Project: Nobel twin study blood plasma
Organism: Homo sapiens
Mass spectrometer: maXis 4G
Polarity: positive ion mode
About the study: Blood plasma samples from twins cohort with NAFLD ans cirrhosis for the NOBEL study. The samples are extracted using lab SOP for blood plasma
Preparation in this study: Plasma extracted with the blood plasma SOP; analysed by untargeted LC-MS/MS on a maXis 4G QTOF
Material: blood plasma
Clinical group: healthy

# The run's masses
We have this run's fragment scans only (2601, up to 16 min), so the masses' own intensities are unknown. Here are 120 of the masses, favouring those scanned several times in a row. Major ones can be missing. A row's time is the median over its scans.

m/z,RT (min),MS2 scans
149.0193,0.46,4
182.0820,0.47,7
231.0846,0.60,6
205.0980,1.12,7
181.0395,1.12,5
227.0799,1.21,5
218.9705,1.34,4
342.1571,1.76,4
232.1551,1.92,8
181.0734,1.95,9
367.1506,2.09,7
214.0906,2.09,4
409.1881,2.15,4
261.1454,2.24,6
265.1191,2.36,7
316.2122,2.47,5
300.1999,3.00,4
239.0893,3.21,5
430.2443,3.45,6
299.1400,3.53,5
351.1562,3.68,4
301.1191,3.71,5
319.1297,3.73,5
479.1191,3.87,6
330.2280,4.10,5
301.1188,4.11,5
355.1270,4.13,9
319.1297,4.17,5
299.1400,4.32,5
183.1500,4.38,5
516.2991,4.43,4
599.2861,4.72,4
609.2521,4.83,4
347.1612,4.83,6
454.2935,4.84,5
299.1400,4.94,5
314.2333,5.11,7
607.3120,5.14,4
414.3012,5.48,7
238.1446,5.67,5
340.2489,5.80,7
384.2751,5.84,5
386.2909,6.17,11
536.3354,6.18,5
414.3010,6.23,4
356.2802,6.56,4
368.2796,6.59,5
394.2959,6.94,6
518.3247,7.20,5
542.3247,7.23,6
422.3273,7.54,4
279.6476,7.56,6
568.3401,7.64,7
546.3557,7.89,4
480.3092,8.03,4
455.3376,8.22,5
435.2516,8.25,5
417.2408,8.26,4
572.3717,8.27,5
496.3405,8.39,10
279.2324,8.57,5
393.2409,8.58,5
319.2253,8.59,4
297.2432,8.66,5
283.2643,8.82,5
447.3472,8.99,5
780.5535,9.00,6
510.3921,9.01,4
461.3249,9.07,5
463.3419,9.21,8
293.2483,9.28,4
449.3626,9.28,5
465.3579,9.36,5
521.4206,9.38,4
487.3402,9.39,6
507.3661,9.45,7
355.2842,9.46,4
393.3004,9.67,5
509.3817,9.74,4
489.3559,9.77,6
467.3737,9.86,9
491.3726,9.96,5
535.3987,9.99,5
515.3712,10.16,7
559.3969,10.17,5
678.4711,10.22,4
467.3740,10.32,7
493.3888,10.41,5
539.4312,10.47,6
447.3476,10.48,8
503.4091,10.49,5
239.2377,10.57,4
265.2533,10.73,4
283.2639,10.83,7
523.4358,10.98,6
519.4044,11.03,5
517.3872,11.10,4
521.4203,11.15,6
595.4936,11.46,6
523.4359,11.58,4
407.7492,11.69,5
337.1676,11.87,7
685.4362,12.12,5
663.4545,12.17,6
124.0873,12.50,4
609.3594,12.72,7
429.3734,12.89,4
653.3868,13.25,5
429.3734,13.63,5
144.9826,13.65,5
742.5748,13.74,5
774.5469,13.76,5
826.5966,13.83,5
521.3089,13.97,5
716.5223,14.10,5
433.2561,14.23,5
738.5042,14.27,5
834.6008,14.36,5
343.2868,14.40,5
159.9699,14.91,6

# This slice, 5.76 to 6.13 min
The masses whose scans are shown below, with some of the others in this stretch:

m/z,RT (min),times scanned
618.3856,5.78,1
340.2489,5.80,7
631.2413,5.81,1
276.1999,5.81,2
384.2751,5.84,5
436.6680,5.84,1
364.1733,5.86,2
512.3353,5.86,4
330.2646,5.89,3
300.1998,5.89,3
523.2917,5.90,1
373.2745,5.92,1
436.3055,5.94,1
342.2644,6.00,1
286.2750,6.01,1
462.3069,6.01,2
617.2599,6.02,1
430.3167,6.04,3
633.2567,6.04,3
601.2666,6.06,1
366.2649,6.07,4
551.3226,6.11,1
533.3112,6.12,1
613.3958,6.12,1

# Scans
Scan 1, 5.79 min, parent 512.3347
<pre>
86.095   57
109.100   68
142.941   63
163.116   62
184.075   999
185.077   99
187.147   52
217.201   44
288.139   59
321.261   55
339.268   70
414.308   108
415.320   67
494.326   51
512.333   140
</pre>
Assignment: Likely formula C24H50NO8P ([M+H]+, ion C24H51NO8P+).
Assigned peaks: 184.075: C5H15NO4P+; 339.268: C17H40O4P+; 494.326: C24H49NO7P+; 512.333: C24H51NO8P+ precursor

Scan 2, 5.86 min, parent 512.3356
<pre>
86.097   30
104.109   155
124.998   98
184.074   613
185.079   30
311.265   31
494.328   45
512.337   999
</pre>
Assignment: Likely formula C24H50NO8P ([M+H]+, ion C24H51NO8P+). A better scan would help confirm this.
Assigned peaks: 86.097: C5H12N+; 184.074: C5H15NO4P+; 494.328: C24H49NO7P+; 512.337: C24H51NO8P+ precursor

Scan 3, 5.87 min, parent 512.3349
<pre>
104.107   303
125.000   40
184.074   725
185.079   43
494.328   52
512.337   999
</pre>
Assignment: Tentatively the lipid LPC 16:0;O (C24H50NO8P, [M+H]+).
Assigned peaks: 104.107: C5H14NO+; 125.000: C2H6O4P+; 184.074: C5H15NO4P+; 494.328: C24H49NO7P+; 512.337: C24H51NO8P+ precursor

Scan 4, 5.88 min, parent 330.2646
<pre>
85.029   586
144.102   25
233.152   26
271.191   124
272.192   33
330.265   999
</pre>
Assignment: CAR 11:0, C18H35NO4, [M+H]+; acylcarnitine by its class-specific fragments.
Assigned peaks: 85.029: C4H5O2+; 144.102: C7H14NO2+; 271.191: C15H27O4+; 330.265: C18H36NO4+ precursor

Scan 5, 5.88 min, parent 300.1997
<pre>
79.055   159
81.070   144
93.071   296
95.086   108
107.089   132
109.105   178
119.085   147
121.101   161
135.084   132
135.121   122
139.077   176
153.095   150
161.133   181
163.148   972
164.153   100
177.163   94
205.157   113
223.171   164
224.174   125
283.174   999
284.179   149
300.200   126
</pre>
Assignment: Tentative composition C16H30NO2S+.
Assigned peaks: 79.055: C6H7+; 81.070: C6H9+; 93.071: C7H9+; 95.086: C7H11+; 119.085: C9H11+; 121.101: C9H13+; 135.084: C6H15OS+; 139.077: C8H11O2+; 161.133: C12H17+; 163.148: C12H19+; 223.171: C14H23O2+; 283.174: C16H27O2S+; 300.200: C16H30NO2S+ precursor

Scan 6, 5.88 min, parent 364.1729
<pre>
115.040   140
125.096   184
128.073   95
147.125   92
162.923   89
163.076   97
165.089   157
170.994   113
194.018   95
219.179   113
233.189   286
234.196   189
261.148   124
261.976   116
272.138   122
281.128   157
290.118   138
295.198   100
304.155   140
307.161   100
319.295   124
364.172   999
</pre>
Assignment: Fragments with one fitting formula: 147.125 C5H15N4O+, 115.040 C5H7O3+.

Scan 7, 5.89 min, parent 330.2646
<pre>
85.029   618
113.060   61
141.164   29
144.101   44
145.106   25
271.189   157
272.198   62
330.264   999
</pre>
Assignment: The ion is C18H36NO4+. A better scan would help confirm this.
Assigned peaks: 85.029: C4H5O2+; 113.060: C6H9O2+; 141.164: C10H21+; 330.264: C18H36NO4+ precursor

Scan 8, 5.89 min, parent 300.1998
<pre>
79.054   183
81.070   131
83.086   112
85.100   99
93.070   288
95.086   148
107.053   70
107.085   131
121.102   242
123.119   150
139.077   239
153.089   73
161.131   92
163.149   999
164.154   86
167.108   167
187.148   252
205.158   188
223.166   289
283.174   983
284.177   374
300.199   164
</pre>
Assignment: Tentative composition C16H30NO2S+.
Assigned peaks: 79.054: C6H7+; 81.070: C6H9+; 83.086: C6H11+; 93.070: C7H9+; 95.086: C7H11+; 107.053: C4H11OS+; 121.102: C9H13+; 139.077: C8H11O2+; 163.149: C12H19+; 167.108: C10H15O2+; 187.148: C14H19+; 205.158: C14H21O+; 283.174: C16H27O2S+; 300.199: C16H30NO2S+ precursor

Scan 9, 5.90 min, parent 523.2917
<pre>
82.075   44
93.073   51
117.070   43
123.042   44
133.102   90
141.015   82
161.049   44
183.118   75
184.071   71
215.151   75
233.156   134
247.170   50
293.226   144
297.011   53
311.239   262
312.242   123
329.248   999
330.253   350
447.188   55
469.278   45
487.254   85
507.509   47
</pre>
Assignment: The ion is C28H43O9+.
Assigned peaks: 117.070: C9H9+; 133.102: C10H13+; 183.118: C14H15+; 233.156: C15H21O2+; 247.170: C16H23O2+; 293.226: C22H29+; 311.239: C22H31O+; 329.248: C22H33O2+

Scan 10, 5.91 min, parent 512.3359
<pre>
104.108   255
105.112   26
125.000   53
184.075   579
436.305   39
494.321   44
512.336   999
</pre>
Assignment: Tentatively the lipid LPC 16:0;O (C24H50NO8P, [M+H]+).
Assigned peaks: 104.108: C5H14NO+; 125.000: C2H6O4P+; 184.075: C5H15NO4P+; 512.336: C24H51NO8P+ precursor

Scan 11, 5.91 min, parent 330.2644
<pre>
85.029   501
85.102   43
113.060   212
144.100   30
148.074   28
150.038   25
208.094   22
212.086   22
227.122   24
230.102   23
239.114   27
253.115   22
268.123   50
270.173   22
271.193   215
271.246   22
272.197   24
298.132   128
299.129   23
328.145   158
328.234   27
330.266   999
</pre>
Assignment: The ion is C18H36NO4+.
Assigned peaks: 85.029: C4H5O2+; 85.102: C6H13+; 113.060: C6H9O2+; 271.193: C15H27O4+; 330.266: C18H36NO4+ precursor

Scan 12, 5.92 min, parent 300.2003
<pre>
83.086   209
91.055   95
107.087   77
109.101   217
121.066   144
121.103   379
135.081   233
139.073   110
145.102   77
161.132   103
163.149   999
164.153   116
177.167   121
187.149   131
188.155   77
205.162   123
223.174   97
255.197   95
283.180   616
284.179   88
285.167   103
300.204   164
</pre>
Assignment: Tentative composition C16H30NO2S+. A better scan would help confirm this.
Assigned peaks: 83.086: C6H11+; 91.055: C7H7+; 109.101: C8H13+; 121.066: C8H9O+; 135.081: C9H11O+; 145.102: C11H13+; 163.149: C12H19+; 187.149: C14H19+; 205.162: C11H25OS+; 300.204: C16H30NO2S+ precursor

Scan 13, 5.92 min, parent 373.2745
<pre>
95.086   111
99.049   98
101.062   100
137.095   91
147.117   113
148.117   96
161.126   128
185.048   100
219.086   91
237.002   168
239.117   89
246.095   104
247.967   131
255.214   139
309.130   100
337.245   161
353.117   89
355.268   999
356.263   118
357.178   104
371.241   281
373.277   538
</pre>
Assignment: The ion is C24H37O3+.

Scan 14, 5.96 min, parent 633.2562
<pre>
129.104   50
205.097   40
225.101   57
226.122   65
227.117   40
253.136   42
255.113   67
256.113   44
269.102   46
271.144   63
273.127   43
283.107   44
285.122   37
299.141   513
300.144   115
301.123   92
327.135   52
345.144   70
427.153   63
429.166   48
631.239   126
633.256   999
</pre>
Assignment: Tentative composition C33H37N4O9+. This spectrum alone may not be enough to confirm it.
Assigned peaks: 129.104: C6H13N2O+; 205.097: C11H13N2O2+; 225.101: C11H15NO4+•; 255.113: C15H15N2O2+; 256.113: C19H14N+; 269.102: C13H17O6+; 271.144: C16H19N2O2+; 273.127: C20H17O+; 299.141: C17H19N2O3+; 301.123: C21H17O2+; 327.135: C18H19N2O4+; 345.144: C18H21N2O5+; 427.153: C22H23N2O7+; 633.256: C33H37N4O9+ precursor

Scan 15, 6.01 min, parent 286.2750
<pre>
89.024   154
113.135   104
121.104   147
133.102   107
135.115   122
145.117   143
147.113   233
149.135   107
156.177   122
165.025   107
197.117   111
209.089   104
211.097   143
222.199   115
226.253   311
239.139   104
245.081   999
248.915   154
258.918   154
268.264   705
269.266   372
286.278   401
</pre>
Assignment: Likely formula C17H35NO2 ([M+H]+, ion C17H36NO2+). Some main peaks are unassigned, so the spectrum may be mixed.

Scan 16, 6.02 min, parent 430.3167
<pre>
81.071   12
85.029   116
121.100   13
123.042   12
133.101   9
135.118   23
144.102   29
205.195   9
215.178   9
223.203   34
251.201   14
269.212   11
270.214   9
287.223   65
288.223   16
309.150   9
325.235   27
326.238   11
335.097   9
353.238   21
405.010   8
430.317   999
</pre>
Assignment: Level 3: CAR 16:1;O2 | C23H43NO6 | [M+H]+.
Assigned peaks: 81.071: C6H9+; 85.029: C4H5O2+; 133.101: C10H13+; 135.118: C10H15+; 144.102: C7H14NO2+; 205.195: C15H25+; 251.201: C16H27O2+; 269.212: C16H29O3+; 287.223: C16H31O4+; 430.317: C23H44NO6+ precursor

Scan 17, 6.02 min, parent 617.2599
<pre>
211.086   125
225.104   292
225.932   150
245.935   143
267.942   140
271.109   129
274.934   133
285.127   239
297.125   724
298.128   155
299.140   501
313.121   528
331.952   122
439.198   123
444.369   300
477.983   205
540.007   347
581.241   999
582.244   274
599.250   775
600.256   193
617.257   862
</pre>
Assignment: Losses from the precursor: H2O to 599.250, 2 H2O to 581.241.

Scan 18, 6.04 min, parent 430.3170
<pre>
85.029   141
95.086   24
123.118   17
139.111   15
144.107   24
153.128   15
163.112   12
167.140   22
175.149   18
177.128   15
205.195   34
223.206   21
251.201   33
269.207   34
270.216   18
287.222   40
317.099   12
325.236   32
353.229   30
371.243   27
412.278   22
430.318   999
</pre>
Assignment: Tentative composition C23H44NO6+.
Assigned peaks: 85.029: C4H5O2+; 95.086: C7H11+; 123.118: C9H15+; 153.128: C10H17O+; 163.112: C11H15O+; 175.149: C13H19+; 177.128: C12H17O+; 205.195: C15H25+; 223.206: C15H27O+; 251.201: C16H27O2+; 287.222: C16H31O4+; 371.243: C20H35O6+; 430.318: C23H44NO6+ precursor

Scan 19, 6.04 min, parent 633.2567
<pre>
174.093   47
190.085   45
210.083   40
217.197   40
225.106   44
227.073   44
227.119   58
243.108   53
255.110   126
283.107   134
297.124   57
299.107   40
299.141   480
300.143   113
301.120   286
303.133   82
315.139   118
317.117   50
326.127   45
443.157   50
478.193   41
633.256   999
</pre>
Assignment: Tentative composition C33H37N4O9+. This spectrum alone may not be enough to confirm it.
Assigned peaks: 174.093: C11H12NO+; 217.197: C16H25+; 227.119: C14H15N2O+; 255.110: C10H15N4O4+; 283.107: C16H15N2O3+; 297.124: C17H17N2O3+; 299.141: C17H19N2O3+; 301.120: C16H17N2O4+; 315.139: C22H19O2+; 443.157: C21H23N4O7+; 633.256: C33H37N4O9+ precursor

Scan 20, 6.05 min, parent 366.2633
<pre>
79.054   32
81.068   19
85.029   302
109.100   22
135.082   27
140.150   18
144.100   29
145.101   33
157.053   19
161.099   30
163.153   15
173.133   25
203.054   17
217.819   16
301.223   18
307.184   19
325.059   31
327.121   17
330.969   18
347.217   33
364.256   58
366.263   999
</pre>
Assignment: Tentative composition C21H36NO4+.
Assigned peaks: 79.054: C6H7+; 85.029: C4H5O2+; 135.082: C9H11O+; 145.101: C11H13+; 173.133: C13H17+; 366.263: C21H36NO4+ precursor

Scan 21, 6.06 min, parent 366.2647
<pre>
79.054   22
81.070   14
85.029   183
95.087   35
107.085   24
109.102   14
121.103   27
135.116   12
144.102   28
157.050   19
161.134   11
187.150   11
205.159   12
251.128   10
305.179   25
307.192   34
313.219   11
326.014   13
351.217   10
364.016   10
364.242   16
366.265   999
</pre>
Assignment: Level 3: CAR 14:3 | C21H35NO4 | [M+H]+. The chain is known only by its carbons and double bonds.
Assigned peaks: 79.054: C6H7+; 81.070: C6H9+; 85.029: C4H5O2+; 95.087: C7H11+; 109.102: C8H13+; 135.116: C10H15+; 144.102: C7H14NO2+; 157.050: C7H9O4+; 161.134: C12H17+; 187.150: C14H19+; 205.159: C14H21O+; 251.128: C14H19O4+; 307.192: C18H27O4+; 313.219: C21H29O2+; 366.265: C21H36NO4+ precursor

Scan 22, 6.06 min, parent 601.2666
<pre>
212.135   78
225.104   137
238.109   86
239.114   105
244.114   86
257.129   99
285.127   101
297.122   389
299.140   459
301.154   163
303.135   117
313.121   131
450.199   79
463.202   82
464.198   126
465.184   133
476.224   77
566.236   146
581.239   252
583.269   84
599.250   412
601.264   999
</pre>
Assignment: Tentative composition C33H37N4O7+.
Assigned peaks: 225.104: C14H13N2O+; 238.109: C12H16NO4+; 257.129: C15H17N2O2+; 299.140: C17H19N2O3+; 301.154: C14H23NO6+•; 303.135: C16H19N2O4+; 313.121: C17H17N2O4+; 450.199: C32H24N3+; 464.198: C29H26N3O3+; 465.184: C29H25N2O4+; 476.224: C32H30NO3+; 601.264: C33H37N4O7+ precursor

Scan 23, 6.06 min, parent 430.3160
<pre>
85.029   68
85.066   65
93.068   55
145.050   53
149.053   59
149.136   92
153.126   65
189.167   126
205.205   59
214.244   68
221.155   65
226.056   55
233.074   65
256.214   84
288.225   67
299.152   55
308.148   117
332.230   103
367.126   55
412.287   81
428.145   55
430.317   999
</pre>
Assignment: Tentative composition C23H44NO6+. A better scan would help confirm this.

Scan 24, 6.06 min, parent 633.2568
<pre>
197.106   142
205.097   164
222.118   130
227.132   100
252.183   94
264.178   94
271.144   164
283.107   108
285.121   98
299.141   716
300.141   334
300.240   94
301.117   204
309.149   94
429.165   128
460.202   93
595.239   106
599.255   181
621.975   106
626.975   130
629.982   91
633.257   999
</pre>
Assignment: Tentative composition C33H37N4O9+. This spectrum alone may not be enough to confirm it.
Assigned peaks: 197.106: C10H15NO3+•; 205.097: C11H13N2O2+; 222.118: C15H14N2+•; 227.132: C15H17NO+•; 252.183: C11H26NO5+; 271.144: C16H19N2O2+; 283.107: C16H15N2O3+; 299.141: C17H19N2O3+; 309.149: C20H21O3+; 595.239: C30H35N4O9+; 633.257: C33H37N4O9+ precursor

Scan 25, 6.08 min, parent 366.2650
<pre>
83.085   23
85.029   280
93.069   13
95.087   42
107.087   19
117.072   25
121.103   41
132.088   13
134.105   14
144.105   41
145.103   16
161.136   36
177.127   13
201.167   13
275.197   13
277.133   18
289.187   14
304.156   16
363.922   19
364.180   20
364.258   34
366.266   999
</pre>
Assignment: Tentative composition C21H36NO4+.
Assigned peaks: 83.085: C6H11+; 85.029: C4H5O2+; 93.069: C7H9+; 95.087: C7H11+; 107.087: C8H11+; 145.103: C11H13+; 366.266: C21H36NO4+ precursor

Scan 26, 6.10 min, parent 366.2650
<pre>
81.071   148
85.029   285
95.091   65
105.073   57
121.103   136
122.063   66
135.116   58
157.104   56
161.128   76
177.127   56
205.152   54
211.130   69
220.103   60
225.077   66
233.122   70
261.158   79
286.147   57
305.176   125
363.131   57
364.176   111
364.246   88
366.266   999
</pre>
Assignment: Tentative composition C21H36NO4+.

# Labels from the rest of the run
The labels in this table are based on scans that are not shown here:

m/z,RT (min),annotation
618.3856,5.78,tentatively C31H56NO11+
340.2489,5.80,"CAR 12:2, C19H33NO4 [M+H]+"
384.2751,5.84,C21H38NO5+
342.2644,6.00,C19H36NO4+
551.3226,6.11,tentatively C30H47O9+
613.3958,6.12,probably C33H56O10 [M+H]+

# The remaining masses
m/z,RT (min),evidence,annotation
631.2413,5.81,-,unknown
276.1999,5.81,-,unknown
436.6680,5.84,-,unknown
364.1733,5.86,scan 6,unknown
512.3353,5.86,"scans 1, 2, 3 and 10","tentatively LPC 16:0;O, C24H50NO8P [M+H]+"
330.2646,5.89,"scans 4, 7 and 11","CAR 11:0, C18H35NO4 [M+H]+"
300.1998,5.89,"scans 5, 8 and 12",tentatively C16H30NO2S+
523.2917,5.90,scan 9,C28H43O9+
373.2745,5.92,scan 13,probably C24H37O3+
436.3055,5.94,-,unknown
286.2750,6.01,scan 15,probably C17H35NO2 [M+H]+ (the spectrum may be mixed)
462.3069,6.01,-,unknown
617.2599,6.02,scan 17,unknown
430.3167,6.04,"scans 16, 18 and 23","CAR 16:1;O2, C23H43NO6 [M+H]+"
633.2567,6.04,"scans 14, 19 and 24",tentatively C33H37N4O9+
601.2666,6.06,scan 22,tentatively C33H37N4O7+
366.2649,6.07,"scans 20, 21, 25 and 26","CAR 14:3, C21H35NO4 [M+H]+"
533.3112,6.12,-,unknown